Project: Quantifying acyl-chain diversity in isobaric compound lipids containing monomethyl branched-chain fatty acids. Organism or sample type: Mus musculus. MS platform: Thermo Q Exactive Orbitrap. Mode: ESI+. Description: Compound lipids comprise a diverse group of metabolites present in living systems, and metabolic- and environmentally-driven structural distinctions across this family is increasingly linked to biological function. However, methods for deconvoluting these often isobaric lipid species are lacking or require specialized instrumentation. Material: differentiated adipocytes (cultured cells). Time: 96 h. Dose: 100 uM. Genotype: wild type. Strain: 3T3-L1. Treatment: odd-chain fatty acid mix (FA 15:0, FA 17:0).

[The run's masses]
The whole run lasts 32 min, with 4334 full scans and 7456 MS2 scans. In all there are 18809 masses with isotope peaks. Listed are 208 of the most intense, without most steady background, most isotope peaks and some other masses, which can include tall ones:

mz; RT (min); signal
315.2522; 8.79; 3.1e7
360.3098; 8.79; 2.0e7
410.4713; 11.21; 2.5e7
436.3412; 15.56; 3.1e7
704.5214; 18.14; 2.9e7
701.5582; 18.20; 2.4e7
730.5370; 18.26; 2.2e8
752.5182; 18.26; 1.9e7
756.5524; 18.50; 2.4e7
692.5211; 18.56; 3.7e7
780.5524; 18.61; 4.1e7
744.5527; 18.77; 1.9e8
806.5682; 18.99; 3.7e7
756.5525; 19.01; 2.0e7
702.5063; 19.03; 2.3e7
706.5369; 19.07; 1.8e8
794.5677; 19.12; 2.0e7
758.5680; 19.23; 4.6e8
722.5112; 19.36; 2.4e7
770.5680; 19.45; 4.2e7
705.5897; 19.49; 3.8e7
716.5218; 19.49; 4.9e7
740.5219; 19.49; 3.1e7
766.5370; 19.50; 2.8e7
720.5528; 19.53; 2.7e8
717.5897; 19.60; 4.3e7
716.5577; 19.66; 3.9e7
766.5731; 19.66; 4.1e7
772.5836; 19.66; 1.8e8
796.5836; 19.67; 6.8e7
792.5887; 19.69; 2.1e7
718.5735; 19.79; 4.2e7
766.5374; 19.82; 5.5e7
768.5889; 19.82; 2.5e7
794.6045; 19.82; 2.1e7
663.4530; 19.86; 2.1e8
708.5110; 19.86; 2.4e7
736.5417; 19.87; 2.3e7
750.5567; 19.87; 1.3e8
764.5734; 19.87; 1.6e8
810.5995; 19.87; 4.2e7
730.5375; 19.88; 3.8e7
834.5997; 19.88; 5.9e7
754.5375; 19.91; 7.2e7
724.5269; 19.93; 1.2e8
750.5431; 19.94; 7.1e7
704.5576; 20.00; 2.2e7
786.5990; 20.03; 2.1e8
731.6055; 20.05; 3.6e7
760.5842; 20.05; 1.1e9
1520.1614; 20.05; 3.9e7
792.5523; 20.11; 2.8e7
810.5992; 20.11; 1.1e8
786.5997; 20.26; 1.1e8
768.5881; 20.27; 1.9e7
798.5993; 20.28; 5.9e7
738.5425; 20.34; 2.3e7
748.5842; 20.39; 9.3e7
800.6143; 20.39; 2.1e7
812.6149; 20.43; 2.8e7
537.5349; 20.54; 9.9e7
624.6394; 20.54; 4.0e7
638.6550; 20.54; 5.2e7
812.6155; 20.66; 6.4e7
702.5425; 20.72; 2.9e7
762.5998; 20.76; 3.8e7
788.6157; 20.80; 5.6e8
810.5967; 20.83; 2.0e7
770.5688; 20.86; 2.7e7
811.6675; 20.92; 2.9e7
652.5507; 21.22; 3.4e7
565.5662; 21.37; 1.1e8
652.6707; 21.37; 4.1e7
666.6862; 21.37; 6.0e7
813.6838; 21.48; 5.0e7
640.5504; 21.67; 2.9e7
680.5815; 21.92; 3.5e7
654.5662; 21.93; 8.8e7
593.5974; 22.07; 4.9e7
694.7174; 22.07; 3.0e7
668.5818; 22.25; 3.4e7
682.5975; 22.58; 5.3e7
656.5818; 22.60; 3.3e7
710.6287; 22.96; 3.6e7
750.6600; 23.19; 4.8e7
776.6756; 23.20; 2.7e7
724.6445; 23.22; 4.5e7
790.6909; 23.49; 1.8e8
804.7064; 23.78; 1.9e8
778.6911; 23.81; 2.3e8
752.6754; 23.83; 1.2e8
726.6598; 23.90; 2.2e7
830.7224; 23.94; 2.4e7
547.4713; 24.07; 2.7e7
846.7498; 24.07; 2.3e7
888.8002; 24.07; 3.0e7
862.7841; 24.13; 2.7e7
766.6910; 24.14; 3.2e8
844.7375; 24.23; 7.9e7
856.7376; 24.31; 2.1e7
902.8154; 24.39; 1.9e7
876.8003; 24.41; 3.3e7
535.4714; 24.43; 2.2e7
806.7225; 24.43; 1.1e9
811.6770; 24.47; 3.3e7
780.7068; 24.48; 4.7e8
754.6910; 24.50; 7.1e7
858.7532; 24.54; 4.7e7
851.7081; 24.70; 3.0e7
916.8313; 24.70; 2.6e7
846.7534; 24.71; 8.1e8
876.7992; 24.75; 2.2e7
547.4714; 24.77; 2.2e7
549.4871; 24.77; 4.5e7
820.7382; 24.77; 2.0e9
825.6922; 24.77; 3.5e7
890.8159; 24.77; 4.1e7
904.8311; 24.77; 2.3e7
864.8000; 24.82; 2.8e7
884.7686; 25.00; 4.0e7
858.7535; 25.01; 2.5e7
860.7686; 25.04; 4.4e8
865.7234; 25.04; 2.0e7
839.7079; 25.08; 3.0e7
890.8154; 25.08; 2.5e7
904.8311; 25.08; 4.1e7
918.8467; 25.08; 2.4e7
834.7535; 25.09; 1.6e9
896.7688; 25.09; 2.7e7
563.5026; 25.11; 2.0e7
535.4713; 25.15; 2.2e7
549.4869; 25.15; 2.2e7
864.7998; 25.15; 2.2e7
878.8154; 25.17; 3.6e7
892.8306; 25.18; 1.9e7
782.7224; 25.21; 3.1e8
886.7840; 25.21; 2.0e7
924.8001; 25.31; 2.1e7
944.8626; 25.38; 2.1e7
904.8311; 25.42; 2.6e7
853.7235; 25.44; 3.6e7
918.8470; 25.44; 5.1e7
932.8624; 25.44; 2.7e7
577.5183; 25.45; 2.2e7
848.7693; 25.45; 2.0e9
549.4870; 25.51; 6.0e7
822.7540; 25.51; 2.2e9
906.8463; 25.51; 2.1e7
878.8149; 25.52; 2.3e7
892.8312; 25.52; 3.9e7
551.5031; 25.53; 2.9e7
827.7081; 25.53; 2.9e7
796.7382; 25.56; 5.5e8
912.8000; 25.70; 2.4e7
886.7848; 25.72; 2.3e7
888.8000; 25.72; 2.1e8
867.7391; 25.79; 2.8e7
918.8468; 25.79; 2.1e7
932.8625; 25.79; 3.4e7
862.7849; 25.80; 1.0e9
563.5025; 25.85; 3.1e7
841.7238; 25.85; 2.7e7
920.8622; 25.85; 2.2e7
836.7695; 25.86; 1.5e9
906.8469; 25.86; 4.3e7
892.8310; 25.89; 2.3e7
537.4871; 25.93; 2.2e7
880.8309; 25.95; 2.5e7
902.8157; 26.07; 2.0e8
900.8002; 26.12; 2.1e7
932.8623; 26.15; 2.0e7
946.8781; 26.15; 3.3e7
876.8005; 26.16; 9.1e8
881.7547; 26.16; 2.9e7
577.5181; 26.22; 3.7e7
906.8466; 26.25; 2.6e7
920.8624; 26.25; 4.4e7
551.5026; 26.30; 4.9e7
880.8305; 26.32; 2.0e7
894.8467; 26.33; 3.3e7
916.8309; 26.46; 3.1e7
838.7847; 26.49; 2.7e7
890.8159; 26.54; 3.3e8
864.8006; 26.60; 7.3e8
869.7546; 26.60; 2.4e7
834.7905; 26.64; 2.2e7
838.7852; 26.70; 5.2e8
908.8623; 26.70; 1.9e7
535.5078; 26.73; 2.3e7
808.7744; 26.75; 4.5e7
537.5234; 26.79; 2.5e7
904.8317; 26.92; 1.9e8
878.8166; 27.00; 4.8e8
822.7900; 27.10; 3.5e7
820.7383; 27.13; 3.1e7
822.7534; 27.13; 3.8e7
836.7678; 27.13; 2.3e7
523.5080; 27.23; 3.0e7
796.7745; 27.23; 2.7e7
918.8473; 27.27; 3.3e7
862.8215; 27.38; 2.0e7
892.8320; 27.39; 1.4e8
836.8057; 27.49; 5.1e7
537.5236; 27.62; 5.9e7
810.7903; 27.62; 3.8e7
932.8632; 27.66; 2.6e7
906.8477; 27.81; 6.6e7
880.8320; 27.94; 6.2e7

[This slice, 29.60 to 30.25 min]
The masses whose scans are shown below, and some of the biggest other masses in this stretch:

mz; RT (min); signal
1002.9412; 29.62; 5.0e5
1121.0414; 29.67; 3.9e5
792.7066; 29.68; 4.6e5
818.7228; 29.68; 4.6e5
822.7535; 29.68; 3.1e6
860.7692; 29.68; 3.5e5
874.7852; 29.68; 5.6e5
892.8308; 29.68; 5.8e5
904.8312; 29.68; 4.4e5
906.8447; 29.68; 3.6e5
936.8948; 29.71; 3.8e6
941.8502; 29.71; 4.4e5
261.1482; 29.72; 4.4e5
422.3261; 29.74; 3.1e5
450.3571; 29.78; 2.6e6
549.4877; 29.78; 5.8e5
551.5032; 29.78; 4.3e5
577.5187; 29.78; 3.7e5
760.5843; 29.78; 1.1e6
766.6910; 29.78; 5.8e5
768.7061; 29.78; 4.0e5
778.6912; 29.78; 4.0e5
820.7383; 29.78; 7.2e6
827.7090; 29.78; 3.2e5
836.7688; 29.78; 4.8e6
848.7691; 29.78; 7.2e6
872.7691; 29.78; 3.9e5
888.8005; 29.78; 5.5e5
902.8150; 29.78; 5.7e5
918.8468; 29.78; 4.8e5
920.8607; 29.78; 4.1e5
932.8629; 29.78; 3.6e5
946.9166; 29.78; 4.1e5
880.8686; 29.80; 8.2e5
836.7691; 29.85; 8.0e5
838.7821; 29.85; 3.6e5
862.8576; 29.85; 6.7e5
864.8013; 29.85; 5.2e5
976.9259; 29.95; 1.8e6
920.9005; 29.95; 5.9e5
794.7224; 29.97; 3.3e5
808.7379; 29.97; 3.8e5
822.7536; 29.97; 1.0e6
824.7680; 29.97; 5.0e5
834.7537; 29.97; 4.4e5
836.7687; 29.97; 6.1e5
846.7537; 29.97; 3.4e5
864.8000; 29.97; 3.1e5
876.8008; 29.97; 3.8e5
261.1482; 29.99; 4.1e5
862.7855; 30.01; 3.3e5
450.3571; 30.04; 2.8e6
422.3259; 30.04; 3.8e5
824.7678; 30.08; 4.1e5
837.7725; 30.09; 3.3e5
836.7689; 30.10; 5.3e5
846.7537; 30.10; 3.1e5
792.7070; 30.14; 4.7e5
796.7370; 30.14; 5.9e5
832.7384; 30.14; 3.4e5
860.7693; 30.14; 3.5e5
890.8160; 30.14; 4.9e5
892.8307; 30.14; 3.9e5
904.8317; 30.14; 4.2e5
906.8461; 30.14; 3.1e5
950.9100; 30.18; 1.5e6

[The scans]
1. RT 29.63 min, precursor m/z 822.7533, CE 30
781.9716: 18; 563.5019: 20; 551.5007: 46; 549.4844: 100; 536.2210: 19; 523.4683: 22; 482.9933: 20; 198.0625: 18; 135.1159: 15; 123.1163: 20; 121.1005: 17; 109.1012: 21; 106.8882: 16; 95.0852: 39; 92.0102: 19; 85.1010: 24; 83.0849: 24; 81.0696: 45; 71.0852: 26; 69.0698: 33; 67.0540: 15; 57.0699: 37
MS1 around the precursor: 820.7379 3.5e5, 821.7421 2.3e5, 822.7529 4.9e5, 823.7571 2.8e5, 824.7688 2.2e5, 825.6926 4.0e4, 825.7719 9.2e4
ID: triacylglycerol; TG 48:1; C51H96O6; [M+NH4]+.
Annotated peaks: m/z 563.5019 C36H67O4+; m/z 551.5007 C35H67O4+; m/z 135.1159 C10H15+; m/z 123.1163 C9H15+; m/z 121.1005 C9H13+; m/z 109.1012 C8H13+; m/z 95.0852 C7H11+; m/z 85.1010 C6H13+; m/z 83.0849 C6H11+; m/z 81.0696 C6H9+; m/z 71.0852 C5H11+; m/z 69.0698 C5H9+; m/z 67.0540 C5H7+; m/z 57.0699 C4H9+

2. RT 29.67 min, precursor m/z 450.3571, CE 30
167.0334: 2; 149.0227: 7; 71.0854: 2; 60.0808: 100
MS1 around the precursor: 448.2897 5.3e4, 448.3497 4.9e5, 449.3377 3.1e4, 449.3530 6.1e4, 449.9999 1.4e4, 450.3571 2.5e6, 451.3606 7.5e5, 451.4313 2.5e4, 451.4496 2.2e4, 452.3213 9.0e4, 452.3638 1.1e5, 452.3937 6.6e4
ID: Composition C27H48NO4+; not identified further. (p = 0.97).
Annotated peaks: m/z 149.0227 C8H5O3+; m/z 60.0808 C3H10N+

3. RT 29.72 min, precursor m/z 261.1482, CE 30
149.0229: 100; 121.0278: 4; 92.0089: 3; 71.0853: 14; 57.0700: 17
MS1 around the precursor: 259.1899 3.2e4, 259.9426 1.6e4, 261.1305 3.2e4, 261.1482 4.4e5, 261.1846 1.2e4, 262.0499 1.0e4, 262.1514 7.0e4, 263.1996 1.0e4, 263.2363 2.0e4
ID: Composition C16H21O3+; not identified further. (p = 1.00). Likely class: Benzene and substituted derivatives.
Annotated peaks: m/z 149.0229 C8H5O3+; m/z 71.0853 C5H11+; m/z 57.0700 C4H9+

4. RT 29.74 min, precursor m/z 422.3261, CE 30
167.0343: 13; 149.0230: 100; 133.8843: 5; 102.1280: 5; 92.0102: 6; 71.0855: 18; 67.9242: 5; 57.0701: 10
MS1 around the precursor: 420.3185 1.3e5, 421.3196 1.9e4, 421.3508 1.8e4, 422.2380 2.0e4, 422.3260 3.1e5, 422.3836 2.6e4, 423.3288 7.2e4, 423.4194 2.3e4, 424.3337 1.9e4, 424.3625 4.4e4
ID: C25H44NO4+; most likely C25H40O4 as [M+NH4]+. No structure assigned. (p = 0.93).
Annotated peaks: m/z 167.0343 C8H7O4+; m/z 149.0230 C8H5O3+; m/z 71.0855 C5H11+; m/z 57.0701 C4H9+

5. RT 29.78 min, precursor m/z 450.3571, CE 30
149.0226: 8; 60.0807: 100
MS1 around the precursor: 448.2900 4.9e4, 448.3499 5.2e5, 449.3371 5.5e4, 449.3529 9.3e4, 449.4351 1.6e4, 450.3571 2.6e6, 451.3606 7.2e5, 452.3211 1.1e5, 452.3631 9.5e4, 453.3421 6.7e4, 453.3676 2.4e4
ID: Ion formula probably C27H48NO4+. (p = 0.56).
Annotated peaks: m/z 149.0226 C8H5O3+; m/z 60.0807 C3H10N+

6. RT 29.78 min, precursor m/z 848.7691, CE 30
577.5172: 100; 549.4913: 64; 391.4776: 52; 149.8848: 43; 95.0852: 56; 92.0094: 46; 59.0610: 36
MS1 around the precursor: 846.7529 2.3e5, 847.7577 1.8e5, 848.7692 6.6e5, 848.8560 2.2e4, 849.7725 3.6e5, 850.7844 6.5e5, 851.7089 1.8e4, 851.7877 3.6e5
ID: C53H102NO6+; most likely C53H98O6 as [M+NH4]+. No structure assigned. (p = 0.96).
Annotated peaks: m/z 577.5172 C37H69O4+; m/z 95.0852 C7H11+

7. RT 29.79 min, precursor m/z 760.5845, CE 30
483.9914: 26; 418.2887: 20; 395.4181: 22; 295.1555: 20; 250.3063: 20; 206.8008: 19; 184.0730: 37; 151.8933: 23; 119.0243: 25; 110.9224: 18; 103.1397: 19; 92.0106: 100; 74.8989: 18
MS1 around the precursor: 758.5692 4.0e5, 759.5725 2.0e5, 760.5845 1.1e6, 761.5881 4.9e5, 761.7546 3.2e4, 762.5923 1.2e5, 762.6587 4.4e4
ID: C42H83NO8P+; most likely C42H82NO8P as [M+H]+. No structure assigned.

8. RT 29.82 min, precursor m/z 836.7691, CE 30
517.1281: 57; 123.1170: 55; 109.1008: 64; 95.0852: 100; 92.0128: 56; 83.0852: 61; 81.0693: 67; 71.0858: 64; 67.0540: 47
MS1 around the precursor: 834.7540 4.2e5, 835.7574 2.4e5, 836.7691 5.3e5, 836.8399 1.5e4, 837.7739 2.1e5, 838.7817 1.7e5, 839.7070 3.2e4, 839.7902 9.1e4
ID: Composition C52H102NO6+; not identified further. (p = 1.00).
Annotated peaks: m/z 123.1170 C9H15+; m/z 109.1008 C8H13+; m/z 95.0852 C7H11+; m/z 83.0852 C6H11+; m/z 81.0693 C6H9+; m/z 71.0858 C5H11+; m/z 67.0540 C5H7+

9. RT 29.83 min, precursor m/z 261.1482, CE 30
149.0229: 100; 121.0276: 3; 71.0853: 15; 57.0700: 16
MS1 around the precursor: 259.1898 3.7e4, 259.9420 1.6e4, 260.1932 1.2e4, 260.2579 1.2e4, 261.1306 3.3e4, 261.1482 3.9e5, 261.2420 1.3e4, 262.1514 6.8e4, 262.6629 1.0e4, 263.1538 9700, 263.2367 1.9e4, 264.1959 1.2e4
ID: Composition C16H21O3+; not identified further. (p = 1.00).
Annotated peaks: m/z 149.0229 C8H5O3+; m/z 71.0853 C5H11+; m/z 57.0700 C4H9+

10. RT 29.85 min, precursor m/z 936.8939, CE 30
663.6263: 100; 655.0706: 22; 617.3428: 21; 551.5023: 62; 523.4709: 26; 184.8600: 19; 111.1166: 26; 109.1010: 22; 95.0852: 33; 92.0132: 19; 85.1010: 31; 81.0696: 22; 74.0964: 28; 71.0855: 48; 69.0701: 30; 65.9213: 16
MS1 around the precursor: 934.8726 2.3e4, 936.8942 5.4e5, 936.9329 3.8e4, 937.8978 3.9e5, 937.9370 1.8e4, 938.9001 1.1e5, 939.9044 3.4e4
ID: Composition C59H118NO6+; not identified further. (p = 1.00).
Annotated peaks: m/z 663.6263 C43H83O4+; m/z 551.5023 C35H67O4+; m/z 523.4709 C33H63O4+; m/z 111.1166 C8H15+; m/z 109.1010 C8H13+; m/z 95.0852 C7H11+; m/z 85.1010 C6H13+; m/z 81.0696 C6H9+; m/z 71.0855 C5H11+; m/z 69.0701 C5H9+

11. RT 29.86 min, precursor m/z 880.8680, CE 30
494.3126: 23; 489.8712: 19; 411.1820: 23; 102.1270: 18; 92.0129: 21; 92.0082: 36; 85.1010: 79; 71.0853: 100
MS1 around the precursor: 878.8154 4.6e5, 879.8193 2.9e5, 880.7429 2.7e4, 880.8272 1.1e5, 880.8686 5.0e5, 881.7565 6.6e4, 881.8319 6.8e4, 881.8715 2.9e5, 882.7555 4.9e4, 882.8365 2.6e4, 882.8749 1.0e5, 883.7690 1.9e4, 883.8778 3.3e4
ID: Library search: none. No formula scored well. Low-mass fragments fit 102.1270 C6H16N+, 85.1010 C6H13+, 71.0853 C5H11+.

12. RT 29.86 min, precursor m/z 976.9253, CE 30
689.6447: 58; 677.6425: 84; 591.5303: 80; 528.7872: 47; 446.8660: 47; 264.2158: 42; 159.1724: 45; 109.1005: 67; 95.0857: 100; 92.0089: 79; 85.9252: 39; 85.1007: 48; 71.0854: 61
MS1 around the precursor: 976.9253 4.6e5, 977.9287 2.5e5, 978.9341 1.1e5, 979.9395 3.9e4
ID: Composition C62H122NO6+; not identified further. (p = 1.00).
Annotated peaks: m/z 689.6447 C45H85O4+; m/z 677.6425 C44H85O4+; m/z 264.2158 C13H30NO4+; m/z 109.1005 C8H13+; m/z 95.0857 C7H11+; m/z 85.1007 C6H13+; m/z 71.0854 C5H11+

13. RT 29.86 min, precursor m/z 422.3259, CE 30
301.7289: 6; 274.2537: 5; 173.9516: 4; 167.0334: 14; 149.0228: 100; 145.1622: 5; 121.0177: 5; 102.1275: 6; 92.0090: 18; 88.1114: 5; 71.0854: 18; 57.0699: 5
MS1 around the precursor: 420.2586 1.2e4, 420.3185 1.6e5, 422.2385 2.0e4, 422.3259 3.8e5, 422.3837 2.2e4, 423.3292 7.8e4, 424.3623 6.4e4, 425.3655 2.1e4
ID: C25H44NO4+; most likely C25H40O4 as [M+NH4]+. No structure assigned. (p = 0.91). Likely class: Benzene and substituted derivatives.
Annotated peaks: m/z 167.0334 C8H7O4+; m/z 149.0228 C8H5O3+; m/z 71.0854 C5H11+; m/z 57.0699 C4H9+

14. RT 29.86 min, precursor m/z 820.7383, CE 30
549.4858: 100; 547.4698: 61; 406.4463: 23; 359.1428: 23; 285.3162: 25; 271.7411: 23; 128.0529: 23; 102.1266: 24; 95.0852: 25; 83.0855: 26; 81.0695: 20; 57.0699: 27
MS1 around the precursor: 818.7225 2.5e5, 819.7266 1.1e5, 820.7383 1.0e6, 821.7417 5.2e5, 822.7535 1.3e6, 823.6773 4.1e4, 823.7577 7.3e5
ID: Composition C51H98NO6+; not identified further. (p = 0.99).
Annotated peaks: m/z 549.4858 C35H65O4+; m/z 547.4698 C35H63O4+; m/z 95.0852 C7H11+; m/z 83.0855 C6H11+; m/z 81.0695 C6H9+; m/z 57.0699 C4H9+

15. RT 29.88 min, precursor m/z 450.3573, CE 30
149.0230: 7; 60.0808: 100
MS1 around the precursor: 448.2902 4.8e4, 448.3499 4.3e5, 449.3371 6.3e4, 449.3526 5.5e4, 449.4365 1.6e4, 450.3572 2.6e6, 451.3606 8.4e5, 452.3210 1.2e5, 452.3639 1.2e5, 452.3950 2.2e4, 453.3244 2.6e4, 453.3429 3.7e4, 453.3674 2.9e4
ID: Composition C27H48NO4+; not identified further. (p = 0.97).
Annotated peaks: m/z 149.0230 C8H5O3+; m/z 60.0808 C3H10N+

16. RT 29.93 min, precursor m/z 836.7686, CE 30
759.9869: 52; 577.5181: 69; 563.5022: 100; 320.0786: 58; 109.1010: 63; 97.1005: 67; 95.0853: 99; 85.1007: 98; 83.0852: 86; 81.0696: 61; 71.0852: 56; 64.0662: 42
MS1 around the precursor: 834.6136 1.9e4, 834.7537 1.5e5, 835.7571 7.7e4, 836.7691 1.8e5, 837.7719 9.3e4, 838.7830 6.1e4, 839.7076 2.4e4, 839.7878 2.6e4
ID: Ion formula probably C52H102NO6+.
Annotated peaks: m/z 577.5181 C37H69O4+; m/z 563.5022 C36H67O4+; m/z 109.1010 C8H13+; m/z 97.1005 C7H13+; m/z 95.0853 C7H11+; m/z 85.1007 C6H13+; m/z 83.0852 C6H11+; m/z 81.0696 C6H9+; m/z 71.0852 C5H11+

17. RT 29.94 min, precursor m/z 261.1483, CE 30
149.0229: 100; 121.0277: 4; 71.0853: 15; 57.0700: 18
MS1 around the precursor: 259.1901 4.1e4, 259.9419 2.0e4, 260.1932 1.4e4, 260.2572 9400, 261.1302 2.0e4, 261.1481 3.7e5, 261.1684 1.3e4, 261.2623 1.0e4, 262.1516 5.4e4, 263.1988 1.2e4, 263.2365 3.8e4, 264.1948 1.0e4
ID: Composition C16H21O3+; not identified further. (p = 1.00).
Annotated peaks: m/z 149.0229 C8H5O3+; m/z 71.0853 C5H11+; m/z 57.0700 C4H9+

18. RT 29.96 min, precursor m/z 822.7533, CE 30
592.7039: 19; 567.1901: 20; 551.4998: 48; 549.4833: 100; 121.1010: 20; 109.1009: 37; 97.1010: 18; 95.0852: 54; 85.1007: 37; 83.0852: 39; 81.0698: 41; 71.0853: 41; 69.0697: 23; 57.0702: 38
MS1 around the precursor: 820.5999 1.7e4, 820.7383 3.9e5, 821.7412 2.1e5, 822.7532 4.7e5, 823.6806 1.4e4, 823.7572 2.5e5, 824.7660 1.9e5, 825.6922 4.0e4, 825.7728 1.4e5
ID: Level 3: TG 48:1 | C51H96O6 | [M+NH4]+.
Annotated peaks: m/z 121.1010 C9H13+; m/z 109.1009 C8H13+; m/z 97.1010 C7H13+; m/z 95.0852 C7H11+; m/z 85.1007 C6H13+; m/z 83.0852 C6H11+; m/z 81.0698 C6H9+; m/z 71.0853 C5H11+; m/z 69.0697 C5H9+; m/z 57.0702 C4H9+

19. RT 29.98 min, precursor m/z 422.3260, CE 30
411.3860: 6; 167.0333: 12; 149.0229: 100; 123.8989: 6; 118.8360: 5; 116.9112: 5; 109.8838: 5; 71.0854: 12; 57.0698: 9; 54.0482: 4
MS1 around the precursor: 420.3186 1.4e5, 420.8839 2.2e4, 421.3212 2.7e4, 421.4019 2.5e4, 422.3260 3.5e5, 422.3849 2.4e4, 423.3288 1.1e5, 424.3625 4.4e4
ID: C25H44NO4+; most likely C25H40O4 as [M+NH4]+. No structure assigned. (p = 0.93).
Annotated peaks: m/z 167.0333 C8H7O4+; m/z 149.0229 C8H5O3+; m/z 71.0854 C5H11+; m/z 57.0698 C4H9+

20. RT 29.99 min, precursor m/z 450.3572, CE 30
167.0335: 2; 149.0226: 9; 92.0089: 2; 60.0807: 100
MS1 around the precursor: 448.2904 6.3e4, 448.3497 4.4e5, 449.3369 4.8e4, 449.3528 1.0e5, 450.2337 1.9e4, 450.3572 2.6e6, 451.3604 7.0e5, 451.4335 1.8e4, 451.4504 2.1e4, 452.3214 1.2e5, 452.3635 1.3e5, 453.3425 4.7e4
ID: Composition C27H48NO4+; not identified further. (p = 0.97).
Annotated peaks: m/z 149.0226 C8H5O3+; m/z 60.0807 C3H10N+

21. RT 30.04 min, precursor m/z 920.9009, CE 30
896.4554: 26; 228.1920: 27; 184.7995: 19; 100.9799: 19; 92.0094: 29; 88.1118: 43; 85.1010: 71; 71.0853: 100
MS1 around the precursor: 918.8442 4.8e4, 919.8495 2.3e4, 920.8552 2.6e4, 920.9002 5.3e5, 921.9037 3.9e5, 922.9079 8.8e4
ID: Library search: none. No formula scored well. Low-mass fragments fit 88.1118 C5H14N+, 85.1010 C6H13+, 71.0853 C5H11+.

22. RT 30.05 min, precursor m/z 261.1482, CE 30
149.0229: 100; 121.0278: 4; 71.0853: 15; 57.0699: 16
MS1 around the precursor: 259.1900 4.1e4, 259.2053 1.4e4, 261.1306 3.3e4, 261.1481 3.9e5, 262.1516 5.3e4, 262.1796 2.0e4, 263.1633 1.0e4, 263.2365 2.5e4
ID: Composition C16H21O3+; not identified further. (p = 1.00).
Annotated peaks: m/z 149.0229 C8H5O3+; m/z 71.0853 C5H11+; m/z 57.0699 C4H9+

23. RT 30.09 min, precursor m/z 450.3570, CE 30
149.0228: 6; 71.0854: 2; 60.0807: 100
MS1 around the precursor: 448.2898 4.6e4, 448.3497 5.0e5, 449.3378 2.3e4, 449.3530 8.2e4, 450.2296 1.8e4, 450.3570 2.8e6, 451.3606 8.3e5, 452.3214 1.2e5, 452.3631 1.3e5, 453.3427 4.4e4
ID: Composition C27H48NO4+; not identified further. (p = 0.97).
Annotated peaks: m/z 149.0228 C8H5O3+; m/z 60.0807 C3H10N+

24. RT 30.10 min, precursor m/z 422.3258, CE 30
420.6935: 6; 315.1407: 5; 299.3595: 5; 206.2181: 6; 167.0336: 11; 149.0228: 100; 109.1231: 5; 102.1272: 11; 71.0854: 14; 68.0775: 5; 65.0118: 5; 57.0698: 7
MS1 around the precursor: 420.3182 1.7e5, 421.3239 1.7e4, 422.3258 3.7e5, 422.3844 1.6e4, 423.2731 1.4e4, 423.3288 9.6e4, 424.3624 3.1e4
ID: C25H44NO4+; most likely C25H40O4 as [M+NH4]+. No structure assigned. (p = 0.91).
Annotated peaks: m/z 167.0336 C8H7O4+; m/z 149.0228 C8H5O3+; m/z 71.0854 C5H11+; m/z 57.0698 C4H9+

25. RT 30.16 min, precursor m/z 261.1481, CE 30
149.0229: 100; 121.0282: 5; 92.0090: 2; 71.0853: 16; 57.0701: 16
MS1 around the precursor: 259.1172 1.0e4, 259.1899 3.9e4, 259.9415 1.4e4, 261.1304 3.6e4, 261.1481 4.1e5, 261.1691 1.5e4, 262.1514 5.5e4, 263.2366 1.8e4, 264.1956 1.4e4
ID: Composition C16H21O3+; not identified further. (p = 1.00). Likely class: Benzene and substituted derivatives.
Annotated peaks: m/z 149.0229 C8H5O3+; m/z 121.0282 C7H5O2+; m/z 71.0853 C5H11+; m/z 57.0701 C4H9+

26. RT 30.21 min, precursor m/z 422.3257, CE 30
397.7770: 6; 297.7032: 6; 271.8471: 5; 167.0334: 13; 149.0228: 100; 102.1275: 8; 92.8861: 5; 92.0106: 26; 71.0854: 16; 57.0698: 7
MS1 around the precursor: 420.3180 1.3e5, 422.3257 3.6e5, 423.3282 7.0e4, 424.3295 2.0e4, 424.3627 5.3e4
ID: C25H44NO4+; most likely C25H40O4 as [M+NH4]+. No structure assigned. (p = 0.91). Likely class: Benzene and substituted derivatives.
Annotated peaks: m/z 167.0334 C8H7O4+; m/z 149.0228 C8H5O3+; m/z 71.0854 C5H11+; m/z 57.0698 C4H9+

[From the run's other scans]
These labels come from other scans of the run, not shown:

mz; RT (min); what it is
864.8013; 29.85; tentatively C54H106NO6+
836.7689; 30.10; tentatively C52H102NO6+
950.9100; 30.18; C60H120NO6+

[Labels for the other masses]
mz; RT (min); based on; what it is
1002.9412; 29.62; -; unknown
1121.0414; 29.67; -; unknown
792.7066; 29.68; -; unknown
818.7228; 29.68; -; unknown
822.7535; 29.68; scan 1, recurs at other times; TG 48:1, C51H96O6 [M+NH4]+ (perhaps background, or a peak's tail)
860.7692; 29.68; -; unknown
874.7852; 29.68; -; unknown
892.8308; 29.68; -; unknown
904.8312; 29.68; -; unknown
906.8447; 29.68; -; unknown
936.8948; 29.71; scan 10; C59H118NO6+
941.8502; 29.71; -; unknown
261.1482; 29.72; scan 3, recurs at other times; C16H21O3+ (perhaps background, or a peak's tail)
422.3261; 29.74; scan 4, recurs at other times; probably C25H40O4 [M+NH4]+ (perhaps background, or a peak's tail)
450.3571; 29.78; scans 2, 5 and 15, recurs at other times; C27H48NO4+ (perhaps background, or a peak's tail)
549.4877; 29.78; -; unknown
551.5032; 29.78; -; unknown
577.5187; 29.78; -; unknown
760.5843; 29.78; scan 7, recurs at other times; probably C42H82NO8P [M+H]+ (perhaps background, or a peak's tail)
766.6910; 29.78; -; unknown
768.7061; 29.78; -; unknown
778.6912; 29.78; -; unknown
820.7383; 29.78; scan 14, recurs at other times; C51H98NO6+ (perhaps background, or a peak's tail)
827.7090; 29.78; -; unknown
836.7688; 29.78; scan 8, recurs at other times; C52H102NO6+ (perhaps background, or a peak's tail)
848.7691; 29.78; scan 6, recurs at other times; probably C53H98O6 [M+NH4]+ (perhaps background, or a peak's tail)
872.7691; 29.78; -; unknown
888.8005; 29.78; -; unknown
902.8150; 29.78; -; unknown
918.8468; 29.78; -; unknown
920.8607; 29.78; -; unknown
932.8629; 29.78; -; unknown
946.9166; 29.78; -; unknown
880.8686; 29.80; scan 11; unknown
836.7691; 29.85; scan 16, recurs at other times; tentatively C52H102NO6+ (perhaps background, or a peak's tail)
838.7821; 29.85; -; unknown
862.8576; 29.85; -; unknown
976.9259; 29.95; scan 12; C62H122NO6+
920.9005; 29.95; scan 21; unknown
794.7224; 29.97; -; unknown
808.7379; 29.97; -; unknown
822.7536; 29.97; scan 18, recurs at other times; TG 48:1, C51H96O6 [M+NH4]+ (perhaps background, or a peak's tail)
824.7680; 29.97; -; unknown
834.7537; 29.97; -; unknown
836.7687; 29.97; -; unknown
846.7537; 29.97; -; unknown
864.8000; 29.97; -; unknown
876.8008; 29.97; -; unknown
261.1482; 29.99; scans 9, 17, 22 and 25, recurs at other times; C16H21O3+ (perhaps background, or a peak's tail)
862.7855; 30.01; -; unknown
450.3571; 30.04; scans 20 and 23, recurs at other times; C27H48NO4+ (perhaps background, or a peak's tail)
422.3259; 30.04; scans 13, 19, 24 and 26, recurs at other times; probably C25H40O4 [M+NH4]+ (perhaps background, or a peak's tail)
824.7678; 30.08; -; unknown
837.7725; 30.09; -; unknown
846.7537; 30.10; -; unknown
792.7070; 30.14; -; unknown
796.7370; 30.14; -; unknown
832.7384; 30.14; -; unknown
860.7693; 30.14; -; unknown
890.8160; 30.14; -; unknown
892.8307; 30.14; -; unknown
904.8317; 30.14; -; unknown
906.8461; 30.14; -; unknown